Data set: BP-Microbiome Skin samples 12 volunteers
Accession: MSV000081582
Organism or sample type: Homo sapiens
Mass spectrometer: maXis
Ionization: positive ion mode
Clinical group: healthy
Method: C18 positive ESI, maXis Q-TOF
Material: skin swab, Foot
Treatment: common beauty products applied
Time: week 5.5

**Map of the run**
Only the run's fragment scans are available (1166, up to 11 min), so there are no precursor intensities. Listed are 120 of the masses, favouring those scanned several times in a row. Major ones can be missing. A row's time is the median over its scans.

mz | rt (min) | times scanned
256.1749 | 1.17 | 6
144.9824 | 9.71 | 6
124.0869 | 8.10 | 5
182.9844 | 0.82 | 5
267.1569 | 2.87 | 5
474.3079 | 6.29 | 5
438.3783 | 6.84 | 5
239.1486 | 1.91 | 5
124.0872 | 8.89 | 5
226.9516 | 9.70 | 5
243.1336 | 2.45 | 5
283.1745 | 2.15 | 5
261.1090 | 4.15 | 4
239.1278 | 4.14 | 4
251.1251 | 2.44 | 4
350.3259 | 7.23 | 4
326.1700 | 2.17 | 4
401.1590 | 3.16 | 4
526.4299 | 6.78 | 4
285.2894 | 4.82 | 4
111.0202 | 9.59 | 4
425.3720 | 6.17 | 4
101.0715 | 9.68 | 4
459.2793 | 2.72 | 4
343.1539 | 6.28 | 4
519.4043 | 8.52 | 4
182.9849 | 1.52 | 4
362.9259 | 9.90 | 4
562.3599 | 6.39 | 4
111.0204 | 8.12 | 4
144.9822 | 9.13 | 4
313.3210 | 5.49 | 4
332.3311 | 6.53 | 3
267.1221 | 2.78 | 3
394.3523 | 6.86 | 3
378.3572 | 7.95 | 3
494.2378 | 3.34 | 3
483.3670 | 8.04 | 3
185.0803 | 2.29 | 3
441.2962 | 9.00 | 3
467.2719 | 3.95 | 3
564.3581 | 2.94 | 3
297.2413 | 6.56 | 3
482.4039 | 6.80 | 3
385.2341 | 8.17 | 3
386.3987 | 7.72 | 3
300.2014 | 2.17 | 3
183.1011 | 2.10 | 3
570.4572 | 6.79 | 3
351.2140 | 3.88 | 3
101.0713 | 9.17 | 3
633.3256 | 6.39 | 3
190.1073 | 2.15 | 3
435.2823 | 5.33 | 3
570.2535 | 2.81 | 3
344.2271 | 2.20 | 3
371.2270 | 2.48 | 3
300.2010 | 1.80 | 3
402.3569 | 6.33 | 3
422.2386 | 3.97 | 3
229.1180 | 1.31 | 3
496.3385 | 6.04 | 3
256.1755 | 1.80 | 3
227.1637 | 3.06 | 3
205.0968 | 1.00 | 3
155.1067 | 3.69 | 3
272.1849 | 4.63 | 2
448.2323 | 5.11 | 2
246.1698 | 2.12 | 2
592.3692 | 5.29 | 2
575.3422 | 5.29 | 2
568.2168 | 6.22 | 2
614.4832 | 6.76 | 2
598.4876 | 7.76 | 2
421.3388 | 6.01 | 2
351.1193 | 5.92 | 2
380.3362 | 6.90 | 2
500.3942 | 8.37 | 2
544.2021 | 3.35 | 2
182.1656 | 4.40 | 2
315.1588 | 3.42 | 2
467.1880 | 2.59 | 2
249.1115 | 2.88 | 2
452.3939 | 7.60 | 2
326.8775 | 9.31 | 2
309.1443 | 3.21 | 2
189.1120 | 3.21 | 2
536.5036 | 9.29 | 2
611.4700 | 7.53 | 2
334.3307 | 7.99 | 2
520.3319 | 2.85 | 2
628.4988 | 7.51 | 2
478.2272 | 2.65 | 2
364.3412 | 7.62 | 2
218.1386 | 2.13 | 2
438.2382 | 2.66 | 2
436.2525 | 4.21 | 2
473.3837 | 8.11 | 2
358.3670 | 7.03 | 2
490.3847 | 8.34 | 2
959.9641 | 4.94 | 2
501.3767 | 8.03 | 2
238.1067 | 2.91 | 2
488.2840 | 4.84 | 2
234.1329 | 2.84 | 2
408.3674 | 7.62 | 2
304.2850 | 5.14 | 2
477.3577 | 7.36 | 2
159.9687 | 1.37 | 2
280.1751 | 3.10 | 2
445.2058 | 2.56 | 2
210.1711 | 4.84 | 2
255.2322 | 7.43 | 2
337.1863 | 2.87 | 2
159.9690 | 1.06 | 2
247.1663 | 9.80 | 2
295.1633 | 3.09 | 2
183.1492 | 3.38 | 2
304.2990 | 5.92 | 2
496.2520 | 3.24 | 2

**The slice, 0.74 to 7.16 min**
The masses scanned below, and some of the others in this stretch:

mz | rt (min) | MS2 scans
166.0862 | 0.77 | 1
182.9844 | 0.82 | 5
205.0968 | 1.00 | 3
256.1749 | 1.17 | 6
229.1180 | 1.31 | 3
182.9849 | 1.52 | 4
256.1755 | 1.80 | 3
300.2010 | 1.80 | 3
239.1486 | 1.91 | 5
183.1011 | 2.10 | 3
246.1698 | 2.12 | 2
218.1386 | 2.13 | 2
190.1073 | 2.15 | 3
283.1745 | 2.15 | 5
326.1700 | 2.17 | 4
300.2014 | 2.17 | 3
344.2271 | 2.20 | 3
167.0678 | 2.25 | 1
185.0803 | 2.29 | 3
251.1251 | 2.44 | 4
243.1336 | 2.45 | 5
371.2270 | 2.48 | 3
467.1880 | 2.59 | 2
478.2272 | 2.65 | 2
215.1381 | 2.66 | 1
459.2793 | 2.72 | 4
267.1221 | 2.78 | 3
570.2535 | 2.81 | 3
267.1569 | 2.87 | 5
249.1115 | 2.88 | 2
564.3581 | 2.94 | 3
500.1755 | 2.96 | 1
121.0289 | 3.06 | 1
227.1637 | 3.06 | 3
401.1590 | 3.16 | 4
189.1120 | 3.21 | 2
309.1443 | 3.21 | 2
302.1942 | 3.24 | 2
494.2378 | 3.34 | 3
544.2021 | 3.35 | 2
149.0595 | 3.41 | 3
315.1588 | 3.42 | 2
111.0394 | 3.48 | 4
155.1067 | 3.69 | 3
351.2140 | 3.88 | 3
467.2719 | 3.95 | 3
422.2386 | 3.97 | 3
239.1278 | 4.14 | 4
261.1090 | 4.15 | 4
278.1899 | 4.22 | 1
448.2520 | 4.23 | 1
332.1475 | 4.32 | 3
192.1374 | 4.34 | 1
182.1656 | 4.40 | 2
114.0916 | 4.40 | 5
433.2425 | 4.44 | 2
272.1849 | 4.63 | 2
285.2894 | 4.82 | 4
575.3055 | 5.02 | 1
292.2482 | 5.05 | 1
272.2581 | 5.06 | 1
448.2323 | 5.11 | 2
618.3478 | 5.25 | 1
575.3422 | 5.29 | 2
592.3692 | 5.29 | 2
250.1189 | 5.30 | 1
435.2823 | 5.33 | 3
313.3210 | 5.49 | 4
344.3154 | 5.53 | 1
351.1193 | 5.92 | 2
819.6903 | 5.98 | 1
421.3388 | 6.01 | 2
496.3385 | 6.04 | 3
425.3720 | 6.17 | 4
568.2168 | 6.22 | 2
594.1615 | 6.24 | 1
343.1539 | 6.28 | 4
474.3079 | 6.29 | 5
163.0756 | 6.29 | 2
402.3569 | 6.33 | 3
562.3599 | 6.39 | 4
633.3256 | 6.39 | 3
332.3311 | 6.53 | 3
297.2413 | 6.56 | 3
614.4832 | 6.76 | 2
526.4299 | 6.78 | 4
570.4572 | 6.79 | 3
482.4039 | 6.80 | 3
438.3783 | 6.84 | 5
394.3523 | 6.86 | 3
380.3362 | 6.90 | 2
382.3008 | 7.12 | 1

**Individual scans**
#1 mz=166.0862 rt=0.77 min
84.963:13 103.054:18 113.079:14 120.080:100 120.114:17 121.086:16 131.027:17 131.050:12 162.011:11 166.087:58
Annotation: Ion C9H12NO2+, likely [M+H]+ of C9H11NO2; structure open.
Possible structures (probability): 15% Cinnamic acid, O=C(O)C=Cc1ccccc1 as [M+NH4]+; 5% Phenylalanine, NC(Cc1ccccc1)C(=O)O as [M+H]+; 80% none of these
Peak formulas, by exact mass: 103.054 C8H7+ (loss of CH5NO2); 120.080 C8H10N+ (loss of CH2O2); 131.050 C9H7O+ (loss of H2O + NH3); 166.087 precursor

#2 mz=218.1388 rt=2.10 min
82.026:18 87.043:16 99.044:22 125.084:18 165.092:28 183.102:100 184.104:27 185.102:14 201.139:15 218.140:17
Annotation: Ion C10H20NO4+, likely [M+NH4]+ of C10H16O4; structure open.
Possible structures for C10H16O4 [M+NH4]+ (probability): 31% 6,9-dioxo-decanoic acid, CC(=O)CCC(=O)CCCCC(=O)O; 5% 2-[1-(carboxymethyl)cyclohexyl]acetic acid, O=C(O)CC1(CC(=O)O)CCCCC1; 64% none of these
Peak formulas, by exact mass: 87.043 C4H7O2+; 99.044 C5H7O2+; 165.092 C10H13O2+ (loss of 2 H2O + NH3); 183.102 C10H15O3+ (loss of H2O + NH3); 218.140 precursor

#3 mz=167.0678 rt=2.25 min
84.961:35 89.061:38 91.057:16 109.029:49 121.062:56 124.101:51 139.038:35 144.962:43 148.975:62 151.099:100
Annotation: Mass differences fit CH2O2 to 121.062. Fragments with one fitting formula: 89.061 C4H9O2+. Formula: undetermined. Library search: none.

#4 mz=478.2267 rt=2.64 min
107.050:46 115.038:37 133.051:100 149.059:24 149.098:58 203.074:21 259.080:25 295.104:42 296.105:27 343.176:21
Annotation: Ion formula C21H36NO11+; adduct and structure open.
Peak formulas, by exact mass: 107.050 C7H7O+; 115.038 C5H7O3+; 133.051 C5H9O4+; 149.059 C9H9O2+; 259.080 C11H15O7+; 295.104 C11H19O9+; 343.176 C17H27O7+

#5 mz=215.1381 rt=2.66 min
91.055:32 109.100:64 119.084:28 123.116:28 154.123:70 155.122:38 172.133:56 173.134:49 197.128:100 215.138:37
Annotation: Ion C10H19N2O3+, likely [M+H]+ of C10H18N2O3; structure open.
Possible structures for C10H18N2O3 [M+H]+ (probability): 43% Dethiobiotin, CC1NC(=O)NC1CCCCCC(=O)O; 57% none of these
Peak formulas, by exact mass: 91.055 C7H7+; 109.100 C8H13+; 119.084 C9H11+; 123.116 C9H15+ (loss of CH4N2O3); 154.123 C9H16NO+ (loss of CH3NO2); 172.133 C9H18NO2+ (loss of HNCO); 197.128 C10H17N2O2+ (loss of H2O); 215.138 precursor

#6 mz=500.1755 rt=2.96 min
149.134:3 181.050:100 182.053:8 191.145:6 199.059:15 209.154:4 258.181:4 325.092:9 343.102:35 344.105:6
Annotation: Ion C22H30NO12+, likely [M+NH4]+ of C22H26O12; structure open.
Possible structures for C22H26O12 [M+NH4]+ (probability): 23% 4-Hydroxy-2-methoxyphenol 1-O-(6-O-syringoyl)glucoside, COc1cc(O)ccc1OC1OC(COC(=O)c2cc(OC)c(O)c(OC)c2)C(O)C(O)C1O; 12% COc1cc(OC2OC(COC(=O)c3cc(OC)c(O)c(OC)c3)C(O)C(O)C2O)ccc1O; 65% none of these
Peak formulas, by exact mass: 181.050 C9H9O4+; 199.059 C9H11O5+; 209.154 C13H21O2+; 325.092 C15H17O8+; 343.102 C15H19O9+

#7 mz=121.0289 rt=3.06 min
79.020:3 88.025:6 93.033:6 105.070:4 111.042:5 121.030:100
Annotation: Best ion formula, uncertain: C7H5O2+. This ion alone may not settle the call.

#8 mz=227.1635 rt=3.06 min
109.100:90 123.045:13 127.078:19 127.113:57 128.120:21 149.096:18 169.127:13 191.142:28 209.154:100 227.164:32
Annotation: Ion formula C13H23O3+; adduct and structure open.
Peak formulas, by exact mass: 109.100 C8H13+; 123.045 C7H7O2+; 127.113 C8H15O+; 149.096 C10H13O+; 191.142 C13H19O+ (loss of 2 H2O); 209.154 C13H21O2+ (loss of H2O); 227.164 precursor

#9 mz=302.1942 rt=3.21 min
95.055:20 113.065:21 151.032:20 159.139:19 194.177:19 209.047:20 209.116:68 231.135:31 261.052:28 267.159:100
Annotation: Best ion formula, uncertain: C15H28NO5+. This scan alone may not settle the call. Much of the strong signal is not assigned to this ion.

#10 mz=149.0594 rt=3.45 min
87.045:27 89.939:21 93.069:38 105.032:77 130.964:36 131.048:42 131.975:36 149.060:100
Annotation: Ion formula C9H9O2+; adduct and structure open. May be an in-source fragment.
Peak formulas, by exact mass: 93.069 C7H9+ (loss of C2O2); 105.032 C7H5O+ (loss of C2H4O); 131.048 C9H7O+ (loss of H2O); 149.060 precursor

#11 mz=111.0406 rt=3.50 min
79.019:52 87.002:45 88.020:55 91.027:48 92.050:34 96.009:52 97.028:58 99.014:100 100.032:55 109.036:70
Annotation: Formula: undetermined. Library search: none.

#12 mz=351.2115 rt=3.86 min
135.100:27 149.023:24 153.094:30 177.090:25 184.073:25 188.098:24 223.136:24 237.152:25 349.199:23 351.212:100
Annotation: Fragments with one fitting formula: 135.100 C6H15O3+. Formula: undetermined. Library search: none.

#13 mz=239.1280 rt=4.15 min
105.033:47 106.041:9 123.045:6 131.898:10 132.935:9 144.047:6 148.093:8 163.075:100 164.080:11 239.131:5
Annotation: Ion C13H19O4+, likely [M+H]+ of C13H18O4; structure open. Likely class: Benzene and substituted derivatives.
Peak formulas, by exact mass: 105.033 C7H5O+; 123.045 C7H7O2+; 163.075 C10H11O2+ (loss of C3H8O2)

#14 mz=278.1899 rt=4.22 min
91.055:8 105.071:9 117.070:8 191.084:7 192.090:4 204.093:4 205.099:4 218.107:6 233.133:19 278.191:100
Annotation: Ion formula C20H24N+; adduct and structure open.
Peak formulas, by exact mass: 91.055 C7H7+; 105.071 C8H9+; 117.070 C9H9+; 191.084 C15H11+ (loss of C5H13N); 233.133 C18H17+ (loss of C2H7N); 278.191 precursor

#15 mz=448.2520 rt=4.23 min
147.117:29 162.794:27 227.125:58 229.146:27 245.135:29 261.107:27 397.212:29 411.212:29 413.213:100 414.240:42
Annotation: Mass differences fit H2O + NH3 to 413.213. Fragments with one fitting formula: 147.117 C11H15+. Formula: undetermined. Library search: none.

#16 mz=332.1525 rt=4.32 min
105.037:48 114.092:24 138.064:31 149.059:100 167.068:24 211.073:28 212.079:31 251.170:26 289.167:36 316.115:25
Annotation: Best ion formula, uncertain: C18H22NO5+. This scan alone may not settle the call. Much of the strong signal is not assigned to this ion.

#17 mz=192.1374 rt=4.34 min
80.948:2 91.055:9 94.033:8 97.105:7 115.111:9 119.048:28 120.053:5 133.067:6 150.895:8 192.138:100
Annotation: Ion formula C12H18NO+; adduct and structure open.
Peak formulas, by exact mass: 91.055 C7H7+; 115.111 C7H15O+ (loss of C5H3N); 119.048 C8H7O+ (loss of C4H11N); 192.138 precursor

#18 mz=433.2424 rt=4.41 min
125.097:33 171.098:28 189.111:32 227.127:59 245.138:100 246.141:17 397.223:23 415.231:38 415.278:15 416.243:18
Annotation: Best ion formula, uncertain: C21H37O9+.
Peak formulas, by exact mass: 125.097 C8H13O+; 189.111 C9H17O4+; 227.127 C12H19O4+; 245.138 C12H21O5+; 397.223 C21H33O7+ (loss of 2 H2O); 415.231 C21H35O8+ (loss of H2O)

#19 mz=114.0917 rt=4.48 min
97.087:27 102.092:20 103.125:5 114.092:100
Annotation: Ion C6H12NO+, likely [M+H]+ of C6H11NO; structure open.

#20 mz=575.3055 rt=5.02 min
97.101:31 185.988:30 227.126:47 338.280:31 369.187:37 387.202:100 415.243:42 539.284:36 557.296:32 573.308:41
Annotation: Best ion formula, uncertain: C28H47O12+. The call may need more than this one scan.

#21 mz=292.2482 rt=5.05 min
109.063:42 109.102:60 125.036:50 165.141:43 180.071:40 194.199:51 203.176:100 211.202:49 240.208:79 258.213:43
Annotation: Formula: undetermined. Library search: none.

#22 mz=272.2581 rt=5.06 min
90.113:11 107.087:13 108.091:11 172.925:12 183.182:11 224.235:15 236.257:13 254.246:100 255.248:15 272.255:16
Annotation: Ion formula C16H34NO2+; adduct and structure open.
Peak formulas, by exact mass: 224.235 C15H30N+ (loss of CH4O2); 254.246 C16H32NO+ (loss of H2O); 272.255 precursor

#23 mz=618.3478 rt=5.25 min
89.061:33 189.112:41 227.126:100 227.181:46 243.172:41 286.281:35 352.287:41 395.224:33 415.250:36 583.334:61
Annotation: Fragments with one fitting formula: 89.061 C4H9O2+. Formula: undetermined. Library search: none.

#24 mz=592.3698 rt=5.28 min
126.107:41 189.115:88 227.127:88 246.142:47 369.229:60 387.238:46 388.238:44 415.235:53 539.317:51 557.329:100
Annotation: Ion formula C29H54NO11+; adduct and structure open. This ion alone may not settle the call.
Peak formulas, by exact mass: 227.127 C12H19O4+; 369.229 C20H33O6+; 387.238 C20H35O7+; 415.235 C21H35O8+; 539.317 C29H47O9+ (loss of 2 H2O + NH3); 557.329 C29H49O10+ (loss of H2O + NH3)

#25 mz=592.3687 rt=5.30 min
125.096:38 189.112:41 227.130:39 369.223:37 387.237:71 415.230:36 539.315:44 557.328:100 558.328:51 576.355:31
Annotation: Ion formula C29H54NO11+; adduct and structure open. This ion alone may not settle the call.
Peak formulas, by exact mass: 125.096 C8H13O+; 189.112 C9H17O4+; 387.237 C20H35O7+; 415.230 C21H35O8+; 557.328 C29H49O10+ (loss of H2O + NH3); 558.328 C28H48NO10+

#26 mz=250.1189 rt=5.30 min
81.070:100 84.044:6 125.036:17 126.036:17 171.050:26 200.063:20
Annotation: Best ion formula, uncertain: C12H16N3O3+.
Peak formulas, by exact mass: 81.070 C6H9+; 84.044 C4H6NO+; 125.036 C5H5N2O2+

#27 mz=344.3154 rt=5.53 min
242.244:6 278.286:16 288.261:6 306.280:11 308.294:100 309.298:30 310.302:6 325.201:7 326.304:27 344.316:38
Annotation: Ion C20H42NO3+, likely [M+H]+ of C20H41NO3; structure open.
Peak formulas, by exact mass: 278.286 C19H36N+; 308.294 C20H38NO+ (loss of 2 H2O); 326.304 C20H40NO2+ (loss of H2O); 344.316 precursor

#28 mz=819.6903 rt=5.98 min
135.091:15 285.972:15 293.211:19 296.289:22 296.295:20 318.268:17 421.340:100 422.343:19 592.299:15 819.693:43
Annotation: [2M+Na]+ of C23H46N2O3; a weak lead is pendecamaine, CCCCCCCCCCCCCCCC(=O)NCCC[N+](C)(C)CC(=O)[O-] or something close to it. This ion alone may not settle the call.
Peak formulas, by exact mass: 135.091 C8H11N2+; 293.211 C18H29O3+; 296.295 C19H38NO+; 819.693 precursor

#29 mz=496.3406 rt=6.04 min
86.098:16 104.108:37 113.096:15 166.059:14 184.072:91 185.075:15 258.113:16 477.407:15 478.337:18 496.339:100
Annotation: [M+H]+ of LPC 16:0, C24H50NO7P (rule-based lipid annotation).
Peak formulas, by exact mass: 86.098 C5H12N+; 104.108 C5H14NO+; 113.096 C7H13O+; 184.072 C5H15NO4P+; 496.339 precursor

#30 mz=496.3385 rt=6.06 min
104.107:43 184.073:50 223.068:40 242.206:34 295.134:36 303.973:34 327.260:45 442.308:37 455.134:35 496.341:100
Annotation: [M+H]+ of LPC 16:0, C24H50NO7P (rule-based lipid annotation). The spectrum gives chain length, not branching or attachment site.
Peak formulas, by exact mass: 104.107 C5H14NO+; 184.073 C5H15NO4P+; 442.308 C24H45NO4P+ (loss of 3 H2O); 496.341 precursor

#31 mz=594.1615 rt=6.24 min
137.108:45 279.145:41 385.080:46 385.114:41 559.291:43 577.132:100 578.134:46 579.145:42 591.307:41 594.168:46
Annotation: Mass differences fit NH3 to 577.132. Fragments with one fitting formula: 137.108 C8H13N2+. Formula: undetermined. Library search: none.

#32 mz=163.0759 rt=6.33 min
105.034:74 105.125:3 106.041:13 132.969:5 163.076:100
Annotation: Ion C10H11O2+, likely [M+H]+ of C10H10O2; structure open.
Possible structures for C10H10O2 [M+H]+ (probability): 38% Benzoylacetone, CC(=O)CC(=O)c1ccccc1; 17% Allyl benzoate, C=CCOC(=O)c1ccccc1; 10% 1-(7-methoxycyclohepta-1,3,4,6-tetraen-1-yl)ethanone, COC1=CC=C=CC=C1C(C)=O; 35% none of these
Peak formulas, by exact mass: 105.034 C7H5O+ (loss of C3H6O); 163.076 precursor

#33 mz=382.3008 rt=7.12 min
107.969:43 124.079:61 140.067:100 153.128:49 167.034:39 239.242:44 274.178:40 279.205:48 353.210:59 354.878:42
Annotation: Fragments with one fitting formula: 153.128 C10H17O+. Formula: undetermined. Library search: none.

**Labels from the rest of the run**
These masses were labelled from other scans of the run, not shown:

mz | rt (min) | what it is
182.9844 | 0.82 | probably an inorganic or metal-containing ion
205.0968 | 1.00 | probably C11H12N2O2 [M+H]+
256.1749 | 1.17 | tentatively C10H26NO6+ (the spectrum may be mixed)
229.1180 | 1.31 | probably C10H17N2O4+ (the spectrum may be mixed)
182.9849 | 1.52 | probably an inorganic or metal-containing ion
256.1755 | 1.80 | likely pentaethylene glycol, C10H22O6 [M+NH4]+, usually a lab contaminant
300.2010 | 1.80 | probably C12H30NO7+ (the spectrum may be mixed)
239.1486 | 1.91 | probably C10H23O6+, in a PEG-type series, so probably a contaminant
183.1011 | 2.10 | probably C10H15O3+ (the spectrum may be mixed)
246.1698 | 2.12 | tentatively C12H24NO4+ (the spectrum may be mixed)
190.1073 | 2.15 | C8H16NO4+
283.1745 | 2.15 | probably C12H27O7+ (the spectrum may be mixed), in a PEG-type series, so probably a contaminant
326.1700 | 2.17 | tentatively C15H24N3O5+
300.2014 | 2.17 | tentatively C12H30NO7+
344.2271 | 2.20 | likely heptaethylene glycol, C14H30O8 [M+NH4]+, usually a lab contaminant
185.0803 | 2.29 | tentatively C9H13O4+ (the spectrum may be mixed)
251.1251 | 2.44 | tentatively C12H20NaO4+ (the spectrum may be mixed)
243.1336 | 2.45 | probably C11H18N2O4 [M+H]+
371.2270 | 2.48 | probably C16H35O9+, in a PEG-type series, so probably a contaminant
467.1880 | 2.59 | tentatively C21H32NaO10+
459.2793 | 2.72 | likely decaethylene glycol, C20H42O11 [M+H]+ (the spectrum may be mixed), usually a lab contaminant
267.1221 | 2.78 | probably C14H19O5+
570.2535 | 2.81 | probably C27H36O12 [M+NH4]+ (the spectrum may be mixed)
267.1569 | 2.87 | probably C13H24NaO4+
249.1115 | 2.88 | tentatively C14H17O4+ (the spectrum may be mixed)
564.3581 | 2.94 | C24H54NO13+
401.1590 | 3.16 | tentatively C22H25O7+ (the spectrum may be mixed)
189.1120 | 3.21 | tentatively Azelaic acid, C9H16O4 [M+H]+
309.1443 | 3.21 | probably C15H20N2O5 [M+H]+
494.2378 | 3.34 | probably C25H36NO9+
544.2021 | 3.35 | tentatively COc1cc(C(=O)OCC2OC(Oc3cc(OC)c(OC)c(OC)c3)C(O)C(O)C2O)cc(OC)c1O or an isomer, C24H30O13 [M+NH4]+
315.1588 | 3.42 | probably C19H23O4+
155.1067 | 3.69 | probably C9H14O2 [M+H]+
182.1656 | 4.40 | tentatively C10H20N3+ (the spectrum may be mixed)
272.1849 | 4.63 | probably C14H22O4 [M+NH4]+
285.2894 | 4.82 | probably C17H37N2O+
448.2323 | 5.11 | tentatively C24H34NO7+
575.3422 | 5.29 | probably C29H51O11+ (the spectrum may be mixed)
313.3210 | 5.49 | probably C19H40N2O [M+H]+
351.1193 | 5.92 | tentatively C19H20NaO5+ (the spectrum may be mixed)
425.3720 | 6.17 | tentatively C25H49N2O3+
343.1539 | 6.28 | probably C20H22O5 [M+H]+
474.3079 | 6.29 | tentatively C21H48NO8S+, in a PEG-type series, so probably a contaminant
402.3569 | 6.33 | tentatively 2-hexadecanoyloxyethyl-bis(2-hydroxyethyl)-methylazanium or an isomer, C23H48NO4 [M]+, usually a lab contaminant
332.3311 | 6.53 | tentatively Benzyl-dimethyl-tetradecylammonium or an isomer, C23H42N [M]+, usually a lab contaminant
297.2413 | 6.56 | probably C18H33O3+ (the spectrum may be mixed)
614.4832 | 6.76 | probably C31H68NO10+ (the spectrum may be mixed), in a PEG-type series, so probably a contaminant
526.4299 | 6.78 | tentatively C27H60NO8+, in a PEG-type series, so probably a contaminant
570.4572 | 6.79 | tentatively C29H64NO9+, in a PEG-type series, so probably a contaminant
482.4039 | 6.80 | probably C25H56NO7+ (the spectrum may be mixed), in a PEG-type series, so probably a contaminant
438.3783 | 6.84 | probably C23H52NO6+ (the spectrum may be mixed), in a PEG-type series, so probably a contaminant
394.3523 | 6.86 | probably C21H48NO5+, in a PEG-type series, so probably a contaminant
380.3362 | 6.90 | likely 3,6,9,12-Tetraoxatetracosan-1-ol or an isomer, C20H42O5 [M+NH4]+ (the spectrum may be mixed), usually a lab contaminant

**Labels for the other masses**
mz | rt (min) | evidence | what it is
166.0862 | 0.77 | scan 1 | probably C9H11NO2 [M+H]+
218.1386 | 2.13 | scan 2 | probably C10H16O4 [M+NH4]+
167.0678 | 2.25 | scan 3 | unknown
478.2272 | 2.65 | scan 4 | C21H36NO11+
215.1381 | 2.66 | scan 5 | probably C10H18N2O3 [M+H]+
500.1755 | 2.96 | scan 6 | probably C22H26O12 [M+NH4]+
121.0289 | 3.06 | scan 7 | tentatively C7H5O2+
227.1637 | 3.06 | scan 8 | C13H23O3+
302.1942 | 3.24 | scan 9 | tentatively C15H28NO5+ (the spectrum may be mixed)
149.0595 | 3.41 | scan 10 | C9H9O2+
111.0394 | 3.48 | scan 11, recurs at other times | unknown (perhaps background, or a peak's tail)
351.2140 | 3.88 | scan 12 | unknown
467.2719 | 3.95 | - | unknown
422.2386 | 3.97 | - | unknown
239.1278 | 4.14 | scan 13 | probably C13H18O4 [M+H]+
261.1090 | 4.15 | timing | probably [M+Na]+ of the molecule that gives 239.1278 (C13H18O4)
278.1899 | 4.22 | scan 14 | C20H24N+
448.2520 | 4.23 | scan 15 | unknown
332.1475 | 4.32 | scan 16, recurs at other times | tentatively C18H22NO5+ (the spectrum may be mixed) (perhaps background, or a peak's tail)
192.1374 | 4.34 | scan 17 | C12H18NO+
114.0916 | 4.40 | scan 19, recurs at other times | probably C6H11NO [M+H]+ (perhaps background, or a peak's tail)
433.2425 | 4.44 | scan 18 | tentatively C21H37O9+
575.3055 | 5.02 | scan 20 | tentatively C28H47O12+
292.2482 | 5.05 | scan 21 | unknown
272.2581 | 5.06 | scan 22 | C16H34NO2+
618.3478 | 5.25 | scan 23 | unknown
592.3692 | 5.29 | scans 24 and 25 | probably C29H54NO11+
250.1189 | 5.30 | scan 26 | tentatively C12H16N3O3+
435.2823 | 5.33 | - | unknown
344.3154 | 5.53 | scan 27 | probably C20H41NO3 [M+H]+
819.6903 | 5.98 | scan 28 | tentatively pendecamaine or an isomer, C23H46N2O3 [2M+Na]+, usually a lab contaminant
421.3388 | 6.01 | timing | probably [M+Na]+ of the molecule that gives 819.6903 (tentatively pendecamaine or an isomer), usually a lab contaminant
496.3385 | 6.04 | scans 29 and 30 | LPC 16:0, C24H50NO7P [M+H]+
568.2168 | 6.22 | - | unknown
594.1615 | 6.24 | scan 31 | unknown
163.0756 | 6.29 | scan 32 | probably C10H10O2 [M+H]+
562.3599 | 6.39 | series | probably a PEG-type polymer or detergent, in a series with steps of C2H4O
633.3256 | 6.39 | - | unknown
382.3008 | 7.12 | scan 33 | unknown

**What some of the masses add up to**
- At 4.14 min, 2 masses probably come from one molecule, C13H18O4: 239.1278 [M+H]+ and 261.1090 [M+Na]+.
- At 5.98 min, 2 masses probably come from one molecule, tentatively pendecamaine or an isomer (C23H46N2O3), usually a lab contaminant: 819.6903 [2M+Na]+ and 421.3388 [M+Na]+.